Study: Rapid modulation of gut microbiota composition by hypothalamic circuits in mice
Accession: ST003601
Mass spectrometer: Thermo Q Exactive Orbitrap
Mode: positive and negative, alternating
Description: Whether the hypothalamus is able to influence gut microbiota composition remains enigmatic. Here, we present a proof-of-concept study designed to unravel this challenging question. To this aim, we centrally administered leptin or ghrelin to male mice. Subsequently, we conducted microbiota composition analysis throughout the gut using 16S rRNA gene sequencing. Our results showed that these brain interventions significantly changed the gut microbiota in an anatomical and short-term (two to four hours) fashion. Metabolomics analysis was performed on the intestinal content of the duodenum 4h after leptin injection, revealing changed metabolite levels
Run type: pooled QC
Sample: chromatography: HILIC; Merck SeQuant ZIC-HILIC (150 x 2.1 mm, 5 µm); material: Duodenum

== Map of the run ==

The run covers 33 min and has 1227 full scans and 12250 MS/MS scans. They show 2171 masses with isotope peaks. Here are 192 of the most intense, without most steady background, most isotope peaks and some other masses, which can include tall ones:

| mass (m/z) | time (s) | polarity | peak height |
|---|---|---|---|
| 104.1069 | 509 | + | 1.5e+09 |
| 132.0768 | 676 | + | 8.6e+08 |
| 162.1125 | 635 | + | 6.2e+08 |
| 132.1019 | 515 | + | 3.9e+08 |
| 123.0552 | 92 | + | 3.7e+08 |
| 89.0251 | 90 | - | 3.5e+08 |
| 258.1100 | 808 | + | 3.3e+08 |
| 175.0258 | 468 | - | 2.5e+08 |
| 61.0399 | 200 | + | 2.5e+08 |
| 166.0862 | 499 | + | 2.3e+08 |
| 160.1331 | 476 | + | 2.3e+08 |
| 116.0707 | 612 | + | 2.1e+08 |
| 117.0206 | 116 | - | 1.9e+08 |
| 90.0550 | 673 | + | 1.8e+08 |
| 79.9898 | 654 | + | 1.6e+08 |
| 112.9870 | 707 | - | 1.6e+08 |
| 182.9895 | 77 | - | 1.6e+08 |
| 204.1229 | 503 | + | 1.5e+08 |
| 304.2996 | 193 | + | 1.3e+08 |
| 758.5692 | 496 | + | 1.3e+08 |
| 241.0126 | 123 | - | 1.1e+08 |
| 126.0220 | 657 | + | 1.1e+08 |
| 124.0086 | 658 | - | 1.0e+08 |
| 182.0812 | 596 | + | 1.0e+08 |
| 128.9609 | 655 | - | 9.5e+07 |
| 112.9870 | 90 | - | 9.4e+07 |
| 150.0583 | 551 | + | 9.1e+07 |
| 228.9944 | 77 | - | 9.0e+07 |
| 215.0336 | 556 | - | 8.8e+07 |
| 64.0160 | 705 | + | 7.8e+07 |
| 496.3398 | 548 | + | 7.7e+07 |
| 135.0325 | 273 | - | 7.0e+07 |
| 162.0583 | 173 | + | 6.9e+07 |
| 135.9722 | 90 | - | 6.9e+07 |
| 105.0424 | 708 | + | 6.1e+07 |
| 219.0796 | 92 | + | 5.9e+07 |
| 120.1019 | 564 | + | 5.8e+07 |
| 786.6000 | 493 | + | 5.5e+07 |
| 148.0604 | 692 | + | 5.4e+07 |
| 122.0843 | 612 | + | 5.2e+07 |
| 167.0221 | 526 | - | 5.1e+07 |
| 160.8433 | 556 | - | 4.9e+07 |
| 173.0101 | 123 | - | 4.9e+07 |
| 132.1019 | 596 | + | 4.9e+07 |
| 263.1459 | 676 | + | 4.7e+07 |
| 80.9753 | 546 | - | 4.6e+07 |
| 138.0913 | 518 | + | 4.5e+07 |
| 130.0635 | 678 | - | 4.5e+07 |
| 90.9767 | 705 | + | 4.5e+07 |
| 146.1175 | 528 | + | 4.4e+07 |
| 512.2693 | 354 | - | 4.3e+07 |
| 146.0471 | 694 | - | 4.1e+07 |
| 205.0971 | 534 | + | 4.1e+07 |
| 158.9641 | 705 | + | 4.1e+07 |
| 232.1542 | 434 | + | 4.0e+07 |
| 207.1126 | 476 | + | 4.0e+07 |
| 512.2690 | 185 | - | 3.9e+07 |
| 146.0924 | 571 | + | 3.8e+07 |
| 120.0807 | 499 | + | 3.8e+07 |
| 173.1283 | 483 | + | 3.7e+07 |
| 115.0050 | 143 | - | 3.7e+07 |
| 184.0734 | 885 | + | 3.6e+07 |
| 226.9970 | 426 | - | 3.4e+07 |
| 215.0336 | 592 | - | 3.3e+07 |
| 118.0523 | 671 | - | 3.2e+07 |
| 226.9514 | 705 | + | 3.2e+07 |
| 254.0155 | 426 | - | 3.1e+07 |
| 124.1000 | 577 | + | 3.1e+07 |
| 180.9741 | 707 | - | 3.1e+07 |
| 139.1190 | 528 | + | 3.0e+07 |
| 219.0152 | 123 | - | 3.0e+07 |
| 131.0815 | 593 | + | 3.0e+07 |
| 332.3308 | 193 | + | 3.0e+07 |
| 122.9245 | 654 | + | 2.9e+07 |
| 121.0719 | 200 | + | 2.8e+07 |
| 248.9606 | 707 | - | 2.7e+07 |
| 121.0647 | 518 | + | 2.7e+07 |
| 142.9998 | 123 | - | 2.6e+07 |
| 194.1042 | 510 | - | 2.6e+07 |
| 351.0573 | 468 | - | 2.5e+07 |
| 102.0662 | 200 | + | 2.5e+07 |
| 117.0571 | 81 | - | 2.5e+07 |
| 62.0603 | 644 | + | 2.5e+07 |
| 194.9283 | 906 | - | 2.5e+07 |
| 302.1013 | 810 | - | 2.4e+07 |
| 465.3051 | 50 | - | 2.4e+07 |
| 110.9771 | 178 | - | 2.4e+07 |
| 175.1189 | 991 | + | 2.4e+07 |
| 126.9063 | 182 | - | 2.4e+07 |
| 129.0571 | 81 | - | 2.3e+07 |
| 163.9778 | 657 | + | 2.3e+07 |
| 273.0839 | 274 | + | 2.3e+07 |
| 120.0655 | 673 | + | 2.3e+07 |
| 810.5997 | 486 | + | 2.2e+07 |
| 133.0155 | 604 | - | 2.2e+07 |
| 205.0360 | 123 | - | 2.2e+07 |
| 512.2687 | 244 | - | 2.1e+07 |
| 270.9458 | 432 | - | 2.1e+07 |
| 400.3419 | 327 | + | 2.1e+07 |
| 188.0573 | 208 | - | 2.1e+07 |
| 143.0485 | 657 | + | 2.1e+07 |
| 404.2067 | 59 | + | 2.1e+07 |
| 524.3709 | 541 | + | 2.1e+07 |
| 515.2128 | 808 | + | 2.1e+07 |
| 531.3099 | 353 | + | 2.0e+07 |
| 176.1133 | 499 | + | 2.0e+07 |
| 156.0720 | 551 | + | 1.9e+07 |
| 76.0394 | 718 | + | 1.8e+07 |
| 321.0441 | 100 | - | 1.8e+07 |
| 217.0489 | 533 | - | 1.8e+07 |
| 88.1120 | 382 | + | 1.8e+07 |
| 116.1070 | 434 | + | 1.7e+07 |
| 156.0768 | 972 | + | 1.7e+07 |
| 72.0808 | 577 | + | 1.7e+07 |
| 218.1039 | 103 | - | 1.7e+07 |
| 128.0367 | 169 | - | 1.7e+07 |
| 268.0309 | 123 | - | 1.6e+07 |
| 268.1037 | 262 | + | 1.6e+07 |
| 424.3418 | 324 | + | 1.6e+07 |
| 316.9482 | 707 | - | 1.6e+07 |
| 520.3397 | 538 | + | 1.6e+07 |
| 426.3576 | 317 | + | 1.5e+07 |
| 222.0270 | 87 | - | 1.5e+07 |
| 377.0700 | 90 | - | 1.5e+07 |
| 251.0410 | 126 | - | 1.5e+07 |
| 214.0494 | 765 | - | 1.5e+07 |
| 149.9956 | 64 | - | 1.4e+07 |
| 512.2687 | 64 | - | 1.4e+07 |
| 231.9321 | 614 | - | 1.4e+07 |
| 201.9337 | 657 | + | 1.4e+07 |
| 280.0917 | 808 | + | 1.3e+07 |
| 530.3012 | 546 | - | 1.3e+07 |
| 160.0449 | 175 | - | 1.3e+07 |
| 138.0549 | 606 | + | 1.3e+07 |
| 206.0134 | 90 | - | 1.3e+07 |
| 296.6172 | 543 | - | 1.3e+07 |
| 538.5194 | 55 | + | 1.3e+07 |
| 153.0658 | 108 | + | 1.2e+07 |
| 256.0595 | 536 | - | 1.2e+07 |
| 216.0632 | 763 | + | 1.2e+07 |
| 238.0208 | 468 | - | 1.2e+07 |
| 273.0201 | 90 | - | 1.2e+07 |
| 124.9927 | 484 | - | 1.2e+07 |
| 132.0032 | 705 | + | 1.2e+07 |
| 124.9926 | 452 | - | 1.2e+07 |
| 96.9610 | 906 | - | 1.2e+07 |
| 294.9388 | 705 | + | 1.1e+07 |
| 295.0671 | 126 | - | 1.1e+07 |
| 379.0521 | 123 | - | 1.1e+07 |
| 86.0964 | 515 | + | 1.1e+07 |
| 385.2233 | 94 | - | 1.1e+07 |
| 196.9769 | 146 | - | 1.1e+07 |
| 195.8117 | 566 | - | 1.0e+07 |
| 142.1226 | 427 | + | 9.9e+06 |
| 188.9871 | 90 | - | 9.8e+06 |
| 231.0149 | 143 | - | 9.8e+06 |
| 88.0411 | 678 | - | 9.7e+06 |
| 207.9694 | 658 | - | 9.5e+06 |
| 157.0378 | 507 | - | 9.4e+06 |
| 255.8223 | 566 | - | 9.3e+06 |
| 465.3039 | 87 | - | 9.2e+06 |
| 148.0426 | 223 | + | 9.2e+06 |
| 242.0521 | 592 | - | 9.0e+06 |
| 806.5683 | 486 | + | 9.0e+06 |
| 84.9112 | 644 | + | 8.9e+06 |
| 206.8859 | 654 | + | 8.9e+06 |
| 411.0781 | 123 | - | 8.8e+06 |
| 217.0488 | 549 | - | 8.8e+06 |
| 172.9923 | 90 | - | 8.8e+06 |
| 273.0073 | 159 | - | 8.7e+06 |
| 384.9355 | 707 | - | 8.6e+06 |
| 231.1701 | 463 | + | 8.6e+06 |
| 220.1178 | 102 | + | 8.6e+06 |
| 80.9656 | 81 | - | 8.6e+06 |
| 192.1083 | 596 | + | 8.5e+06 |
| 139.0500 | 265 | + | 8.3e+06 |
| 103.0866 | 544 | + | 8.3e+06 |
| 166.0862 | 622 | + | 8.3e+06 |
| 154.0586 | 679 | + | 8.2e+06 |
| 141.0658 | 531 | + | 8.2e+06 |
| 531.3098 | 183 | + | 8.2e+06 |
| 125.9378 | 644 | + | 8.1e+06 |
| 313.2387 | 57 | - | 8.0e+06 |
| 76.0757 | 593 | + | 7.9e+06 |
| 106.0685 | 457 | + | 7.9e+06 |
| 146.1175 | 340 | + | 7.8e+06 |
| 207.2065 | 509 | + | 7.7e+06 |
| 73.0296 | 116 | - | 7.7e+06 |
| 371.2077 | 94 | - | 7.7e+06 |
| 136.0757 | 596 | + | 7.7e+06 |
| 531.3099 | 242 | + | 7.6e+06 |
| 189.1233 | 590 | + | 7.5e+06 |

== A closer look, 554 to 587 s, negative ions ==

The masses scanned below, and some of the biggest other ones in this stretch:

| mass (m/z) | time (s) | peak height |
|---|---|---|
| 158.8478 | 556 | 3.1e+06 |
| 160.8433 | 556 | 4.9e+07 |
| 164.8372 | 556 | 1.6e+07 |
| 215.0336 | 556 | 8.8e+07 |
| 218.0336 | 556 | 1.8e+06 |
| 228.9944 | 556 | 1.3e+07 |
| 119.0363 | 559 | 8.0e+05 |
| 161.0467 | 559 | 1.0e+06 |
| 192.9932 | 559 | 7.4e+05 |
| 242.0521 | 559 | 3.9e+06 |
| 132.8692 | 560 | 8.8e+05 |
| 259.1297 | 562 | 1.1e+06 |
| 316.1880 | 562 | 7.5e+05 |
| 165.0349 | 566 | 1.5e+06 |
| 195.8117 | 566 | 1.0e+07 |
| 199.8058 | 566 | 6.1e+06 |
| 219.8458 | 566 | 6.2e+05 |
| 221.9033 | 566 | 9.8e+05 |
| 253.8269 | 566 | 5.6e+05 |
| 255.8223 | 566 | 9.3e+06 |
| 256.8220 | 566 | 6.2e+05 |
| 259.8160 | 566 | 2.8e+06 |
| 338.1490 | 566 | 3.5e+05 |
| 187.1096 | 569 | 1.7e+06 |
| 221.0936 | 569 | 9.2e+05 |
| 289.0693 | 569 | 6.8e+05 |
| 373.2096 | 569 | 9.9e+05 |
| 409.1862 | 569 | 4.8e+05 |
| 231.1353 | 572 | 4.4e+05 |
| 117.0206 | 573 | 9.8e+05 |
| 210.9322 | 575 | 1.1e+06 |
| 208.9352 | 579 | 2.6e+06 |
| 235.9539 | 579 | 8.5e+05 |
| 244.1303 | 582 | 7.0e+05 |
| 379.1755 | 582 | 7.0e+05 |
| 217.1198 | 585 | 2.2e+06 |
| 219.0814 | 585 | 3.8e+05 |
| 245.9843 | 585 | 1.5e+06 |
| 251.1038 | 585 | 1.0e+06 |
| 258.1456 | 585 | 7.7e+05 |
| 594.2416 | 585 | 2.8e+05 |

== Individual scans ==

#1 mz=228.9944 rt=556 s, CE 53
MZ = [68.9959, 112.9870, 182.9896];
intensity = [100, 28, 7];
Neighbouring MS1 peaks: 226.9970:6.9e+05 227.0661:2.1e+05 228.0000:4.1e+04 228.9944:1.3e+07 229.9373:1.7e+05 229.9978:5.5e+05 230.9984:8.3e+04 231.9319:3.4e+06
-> Tentative composition C4H3F6O4-.
Peaks:
  68.9959 CF3-
  182.9896 C3HF6O2- (loss of CH2O2)

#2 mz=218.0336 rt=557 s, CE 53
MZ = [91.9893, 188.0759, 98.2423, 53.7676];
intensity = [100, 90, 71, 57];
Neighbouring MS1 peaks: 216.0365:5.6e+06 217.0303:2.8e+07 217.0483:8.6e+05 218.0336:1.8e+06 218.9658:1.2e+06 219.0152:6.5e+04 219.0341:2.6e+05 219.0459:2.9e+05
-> Tentative composition C6H9N3O4P-. Another ion of the same compound would help confirm this. Much of the strong signal is not assigned to this ion.

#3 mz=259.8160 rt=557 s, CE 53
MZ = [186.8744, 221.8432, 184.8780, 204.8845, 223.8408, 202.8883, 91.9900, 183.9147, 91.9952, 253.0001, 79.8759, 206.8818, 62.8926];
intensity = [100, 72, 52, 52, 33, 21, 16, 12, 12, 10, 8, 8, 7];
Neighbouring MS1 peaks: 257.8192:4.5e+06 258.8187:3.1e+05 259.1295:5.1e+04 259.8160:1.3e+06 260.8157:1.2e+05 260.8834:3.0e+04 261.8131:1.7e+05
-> Reads as inorganic or metal-containing ion.

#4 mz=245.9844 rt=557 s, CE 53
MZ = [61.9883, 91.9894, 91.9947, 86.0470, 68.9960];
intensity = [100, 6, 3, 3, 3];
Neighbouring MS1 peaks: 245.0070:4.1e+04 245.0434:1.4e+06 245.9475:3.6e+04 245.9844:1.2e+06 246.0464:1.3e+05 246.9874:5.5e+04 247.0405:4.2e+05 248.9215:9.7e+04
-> Candidate ion formulas, none certain: C4H9NO7PS-, score 0.13.

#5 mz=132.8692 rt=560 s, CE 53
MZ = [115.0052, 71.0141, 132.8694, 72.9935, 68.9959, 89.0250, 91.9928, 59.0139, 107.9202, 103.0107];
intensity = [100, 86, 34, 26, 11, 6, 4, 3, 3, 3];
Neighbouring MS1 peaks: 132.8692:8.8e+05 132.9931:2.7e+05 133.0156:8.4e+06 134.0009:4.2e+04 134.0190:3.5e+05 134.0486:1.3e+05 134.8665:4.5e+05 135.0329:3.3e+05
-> No annotation. The spectrum may be mixed.

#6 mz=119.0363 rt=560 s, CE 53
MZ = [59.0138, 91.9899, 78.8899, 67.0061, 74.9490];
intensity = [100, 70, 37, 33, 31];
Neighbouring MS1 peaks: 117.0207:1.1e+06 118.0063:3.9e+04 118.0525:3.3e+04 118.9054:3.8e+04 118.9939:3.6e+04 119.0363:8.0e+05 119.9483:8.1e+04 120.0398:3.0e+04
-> Tentative composition C5H3N4-. Much of the strong signal is not assigned to this ion.

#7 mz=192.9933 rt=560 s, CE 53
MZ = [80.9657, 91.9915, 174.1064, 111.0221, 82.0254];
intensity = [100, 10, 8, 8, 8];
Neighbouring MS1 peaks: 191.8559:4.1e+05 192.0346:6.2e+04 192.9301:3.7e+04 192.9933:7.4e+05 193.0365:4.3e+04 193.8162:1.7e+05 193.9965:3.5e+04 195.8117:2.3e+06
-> Reads as inorganic or metal-containing ion.

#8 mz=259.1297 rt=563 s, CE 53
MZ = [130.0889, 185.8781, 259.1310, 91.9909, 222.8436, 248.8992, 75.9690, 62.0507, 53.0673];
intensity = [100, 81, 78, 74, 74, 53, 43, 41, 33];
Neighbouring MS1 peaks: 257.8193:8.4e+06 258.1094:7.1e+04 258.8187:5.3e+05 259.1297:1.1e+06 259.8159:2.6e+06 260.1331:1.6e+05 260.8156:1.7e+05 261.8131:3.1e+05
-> The ion is C11H19N2O5-. This scan alone may not settle the call. Much of the strong signal is not assigned to this ion.

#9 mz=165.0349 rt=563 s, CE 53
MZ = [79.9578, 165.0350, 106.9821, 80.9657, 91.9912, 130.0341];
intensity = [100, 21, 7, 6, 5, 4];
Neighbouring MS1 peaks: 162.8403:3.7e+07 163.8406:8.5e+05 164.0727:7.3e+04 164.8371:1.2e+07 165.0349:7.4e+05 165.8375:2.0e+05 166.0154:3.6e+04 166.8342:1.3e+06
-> Reads as inorganic or metal-containing ion. The spectrum may be mixed.

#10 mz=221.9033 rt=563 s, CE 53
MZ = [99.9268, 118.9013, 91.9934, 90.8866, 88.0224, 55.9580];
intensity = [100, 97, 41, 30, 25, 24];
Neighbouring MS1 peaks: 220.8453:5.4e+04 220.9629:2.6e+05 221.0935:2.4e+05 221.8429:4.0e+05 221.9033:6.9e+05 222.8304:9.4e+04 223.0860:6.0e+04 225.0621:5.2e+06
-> Reads as inorganic or metal-containing ion. This scan alone may not settle the call.

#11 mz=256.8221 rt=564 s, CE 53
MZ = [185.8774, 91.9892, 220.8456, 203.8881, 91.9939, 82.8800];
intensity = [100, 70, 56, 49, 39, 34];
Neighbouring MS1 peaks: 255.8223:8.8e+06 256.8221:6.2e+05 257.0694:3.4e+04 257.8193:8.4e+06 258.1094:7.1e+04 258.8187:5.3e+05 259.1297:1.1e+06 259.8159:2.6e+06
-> Reads as inorganic or metal-containing ion.

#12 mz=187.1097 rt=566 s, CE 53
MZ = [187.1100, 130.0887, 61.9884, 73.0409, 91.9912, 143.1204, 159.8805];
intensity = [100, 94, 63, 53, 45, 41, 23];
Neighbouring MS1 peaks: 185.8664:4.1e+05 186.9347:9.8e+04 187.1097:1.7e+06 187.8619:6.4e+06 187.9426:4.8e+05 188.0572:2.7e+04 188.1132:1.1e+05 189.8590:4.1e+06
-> Mass differences fit CO2 to 143.1204.

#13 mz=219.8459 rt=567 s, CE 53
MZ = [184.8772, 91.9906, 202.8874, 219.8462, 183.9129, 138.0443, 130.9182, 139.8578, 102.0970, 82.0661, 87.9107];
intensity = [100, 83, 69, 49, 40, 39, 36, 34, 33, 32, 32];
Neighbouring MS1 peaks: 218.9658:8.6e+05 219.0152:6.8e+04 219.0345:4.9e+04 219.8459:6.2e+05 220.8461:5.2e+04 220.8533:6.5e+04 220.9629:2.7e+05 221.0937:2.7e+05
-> Reads as inorganic or metal-containing ion.

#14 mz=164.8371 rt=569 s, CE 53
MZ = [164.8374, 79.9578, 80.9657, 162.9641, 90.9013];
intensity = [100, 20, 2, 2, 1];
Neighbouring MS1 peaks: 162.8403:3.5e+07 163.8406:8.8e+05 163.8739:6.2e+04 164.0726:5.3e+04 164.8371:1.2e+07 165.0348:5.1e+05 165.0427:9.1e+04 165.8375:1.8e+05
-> Reads as inorganic or metal-containing ion. This scan alone may not settle the call.

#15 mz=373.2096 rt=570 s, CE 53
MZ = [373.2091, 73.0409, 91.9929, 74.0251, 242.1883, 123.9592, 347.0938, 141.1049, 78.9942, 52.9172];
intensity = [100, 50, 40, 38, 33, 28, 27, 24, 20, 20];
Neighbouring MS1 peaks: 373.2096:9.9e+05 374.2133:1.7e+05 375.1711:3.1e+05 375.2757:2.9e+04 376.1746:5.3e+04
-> The ion is C16H29N4O6-. This scan alone may not settle the call.

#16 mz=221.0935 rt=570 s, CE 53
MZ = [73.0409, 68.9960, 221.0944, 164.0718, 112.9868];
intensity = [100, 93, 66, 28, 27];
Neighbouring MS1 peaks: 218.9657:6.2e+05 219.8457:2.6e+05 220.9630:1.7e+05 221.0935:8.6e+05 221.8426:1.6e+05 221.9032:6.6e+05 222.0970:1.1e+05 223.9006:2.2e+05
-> [M-H]- of C11H14N2O3; probably Glycyl-phenylalanine, NCC(=O)NC(Cc1ccccc1)C(=O)O or a near isomer. Likely class: Carboxylic acids and derivatives.
Peaks:
  73.0409 C2H5N2O-
  164.0718 C9H10NO2- (loss of C2H3NO)
  221.0944 C11H13N2O3- (precursor)

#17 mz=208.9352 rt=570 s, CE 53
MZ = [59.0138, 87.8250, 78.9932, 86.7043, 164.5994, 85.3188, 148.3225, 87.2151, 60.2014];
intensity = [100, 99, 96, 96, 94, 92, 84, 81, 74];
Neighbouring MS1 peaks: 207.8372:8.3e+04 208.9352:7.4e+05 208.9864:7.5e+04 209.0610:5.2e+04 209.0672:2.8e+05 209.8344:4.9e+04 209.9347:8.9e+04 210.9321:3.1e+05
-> Reads as inorganic or metal-containing ion. This scan alone may not settle the call.

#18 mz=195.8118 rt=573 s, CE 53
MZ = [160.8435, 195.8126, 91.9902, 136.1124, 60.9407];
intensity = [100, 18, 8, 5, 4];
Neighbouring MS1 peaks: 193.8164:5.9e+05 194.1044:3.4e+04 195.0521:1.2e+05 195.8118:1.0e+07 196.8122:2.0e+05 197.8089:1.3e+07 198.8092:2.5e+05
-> Reads as inorganic or metal-containing ion.

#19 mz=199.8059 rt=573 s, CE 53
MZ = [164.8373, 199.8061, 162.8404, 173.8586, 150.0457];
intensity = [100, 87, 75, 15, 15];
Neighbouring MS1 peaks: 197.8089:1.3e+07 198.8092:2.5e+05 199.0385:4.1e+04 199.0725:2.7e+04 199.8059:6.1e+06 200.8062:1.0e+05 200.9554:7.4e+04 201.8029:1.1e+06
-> Reads as inorganic or metal-containing ion.

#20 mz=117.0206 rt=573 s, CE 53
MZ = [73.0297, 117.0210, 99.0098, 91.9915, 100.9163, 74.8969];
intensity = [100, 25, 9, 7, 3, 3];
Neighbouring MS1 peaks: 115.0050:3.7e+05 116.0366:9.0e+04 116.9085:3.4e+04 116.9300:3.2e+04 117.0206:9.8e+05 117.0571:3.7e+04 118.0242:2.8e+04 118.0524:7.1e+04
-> The ion is C5HN4-. Another ion of the same compound would help confirm this.

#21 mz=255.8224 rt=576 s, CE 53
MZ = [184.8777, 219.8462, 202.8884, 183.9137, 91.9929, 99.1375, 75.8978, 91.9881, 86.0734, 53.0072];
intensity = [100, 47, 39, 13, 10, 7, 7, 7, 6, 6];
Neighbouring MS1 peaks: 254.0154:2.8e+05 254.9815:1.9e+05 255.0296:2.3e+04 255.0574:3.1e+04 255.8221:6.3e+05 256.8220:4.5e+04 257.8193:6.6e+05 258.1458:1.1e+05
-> Reads as inorganic or metal-containing ion.

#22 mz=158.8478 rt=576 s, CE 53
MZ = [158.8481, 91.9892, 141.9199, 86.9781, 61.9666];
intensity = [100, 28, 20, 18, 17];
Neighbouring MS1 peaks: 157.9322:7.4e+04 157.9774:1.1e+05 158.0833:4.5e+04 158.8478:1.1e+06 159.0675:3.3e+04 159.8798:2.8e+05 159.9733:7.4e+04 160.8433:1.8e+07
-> Reads as inorganic or metal-containing ion.

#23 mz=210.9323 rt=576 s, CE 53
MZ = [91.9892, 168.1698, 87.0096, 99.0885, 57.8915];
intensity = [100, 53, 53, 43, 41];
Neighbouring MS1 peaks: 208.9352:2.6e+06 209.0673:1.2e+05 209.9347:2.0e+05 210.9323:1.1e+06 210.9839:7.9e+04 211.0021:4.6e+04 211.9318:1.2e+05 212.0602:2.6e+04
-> Reads as inorganic or metal-containing ion. This scan alone may not settle the call.

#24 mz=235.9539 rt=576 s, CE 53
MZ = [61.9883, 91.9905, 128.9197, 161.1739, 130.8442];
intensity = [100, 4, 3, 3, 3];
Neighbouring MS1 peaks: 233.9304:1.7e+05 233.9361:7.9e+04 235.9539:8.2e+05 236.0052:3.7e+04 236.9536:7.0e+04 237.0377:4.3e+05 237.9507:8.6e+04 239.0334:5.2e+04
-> Candidate ion formulas, none certain: C5H3ClN3O4S-, score 0.11.

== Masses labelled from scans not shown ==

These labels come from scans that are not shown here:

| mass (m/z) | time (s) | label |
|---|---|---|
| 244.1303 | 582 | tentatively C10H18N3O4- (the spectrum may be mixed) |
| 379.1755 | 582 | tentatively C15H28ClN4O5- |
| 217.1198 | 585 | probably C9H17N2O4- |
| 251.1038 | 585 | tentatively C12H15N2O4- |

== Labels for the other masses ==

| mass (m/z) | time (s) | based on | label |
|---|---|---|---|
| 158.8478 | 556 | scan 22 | probably an inorganic or metal-containing ion |
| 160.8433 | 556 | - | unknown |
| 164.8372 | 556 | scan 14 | probably an inorganic or metal-containing ion |
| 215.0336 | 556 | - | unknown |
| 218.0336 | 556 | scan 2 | tentatively C6H9N3O4P- (the spectrum may be mixed) |
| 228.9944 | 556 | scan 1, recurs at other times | tentatively C4H3F6O4- (perhaps background, or a peak's tail) |
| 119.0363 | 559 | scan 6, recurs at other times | tentatively C5H3N4- (the spectrum may be mixed) (perhaps background, or a peak's tail) |
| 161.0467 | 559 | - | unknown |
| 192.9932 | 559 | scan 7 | probably an inorganic or metal-containing ion |
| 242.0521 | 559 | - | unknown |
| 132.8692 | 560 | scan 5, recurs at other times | unknown (perhaps background, or a peak's tail) |
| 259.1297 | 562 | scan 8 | probably C11H19N2O5- (the spectrum may be mixed) |
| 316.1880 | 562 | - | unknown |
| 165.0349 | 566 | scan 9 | probably an inorganic or metal-containing ion |
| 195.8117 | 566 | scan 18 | probably an inorganic or metal-containing ion |
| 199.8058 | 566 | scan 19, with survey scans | probably an isotope peak of 197.8088 |
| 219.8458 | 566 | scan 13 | probably an inorganic or metal-containing ion |
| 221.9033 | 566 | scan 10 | probably an inorganic or metal-containing ion |
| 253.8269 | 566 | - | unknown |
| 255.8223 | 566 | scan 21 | probably an inorganic or metal-containing ion |
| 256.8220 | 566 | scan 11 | probably an inorganic or metal-containing ion |
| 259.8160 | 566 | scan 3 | probably an inorganic or metal-containing ion |
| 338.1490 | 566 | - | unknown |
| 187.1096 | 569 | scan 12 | unknown |
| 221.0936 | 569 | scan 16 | likely Glycyl-phenylalanine or an isomer, C11H14N2O3 [M-H]- |
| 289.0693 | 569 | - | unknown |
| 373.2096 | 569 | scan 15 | probably C16H29N4O6- |
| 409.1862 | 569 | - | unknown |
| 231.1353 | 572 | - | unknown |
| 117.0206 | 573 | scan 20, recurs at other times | probably C5HN4- (perhaps background, or a peak's tail) |
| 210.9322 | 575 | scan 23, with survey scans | probably an isotope peak of 208.9352 |
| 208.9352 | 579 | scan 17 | probably an inorganic or metal-containing ion |
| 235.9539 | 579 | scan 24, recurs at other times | unknown (perhaps background, or a peak's tail) |
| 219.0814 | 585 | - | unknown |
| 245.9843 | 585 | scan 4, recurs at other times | unknown (perhaps background, or a peak's tail) |
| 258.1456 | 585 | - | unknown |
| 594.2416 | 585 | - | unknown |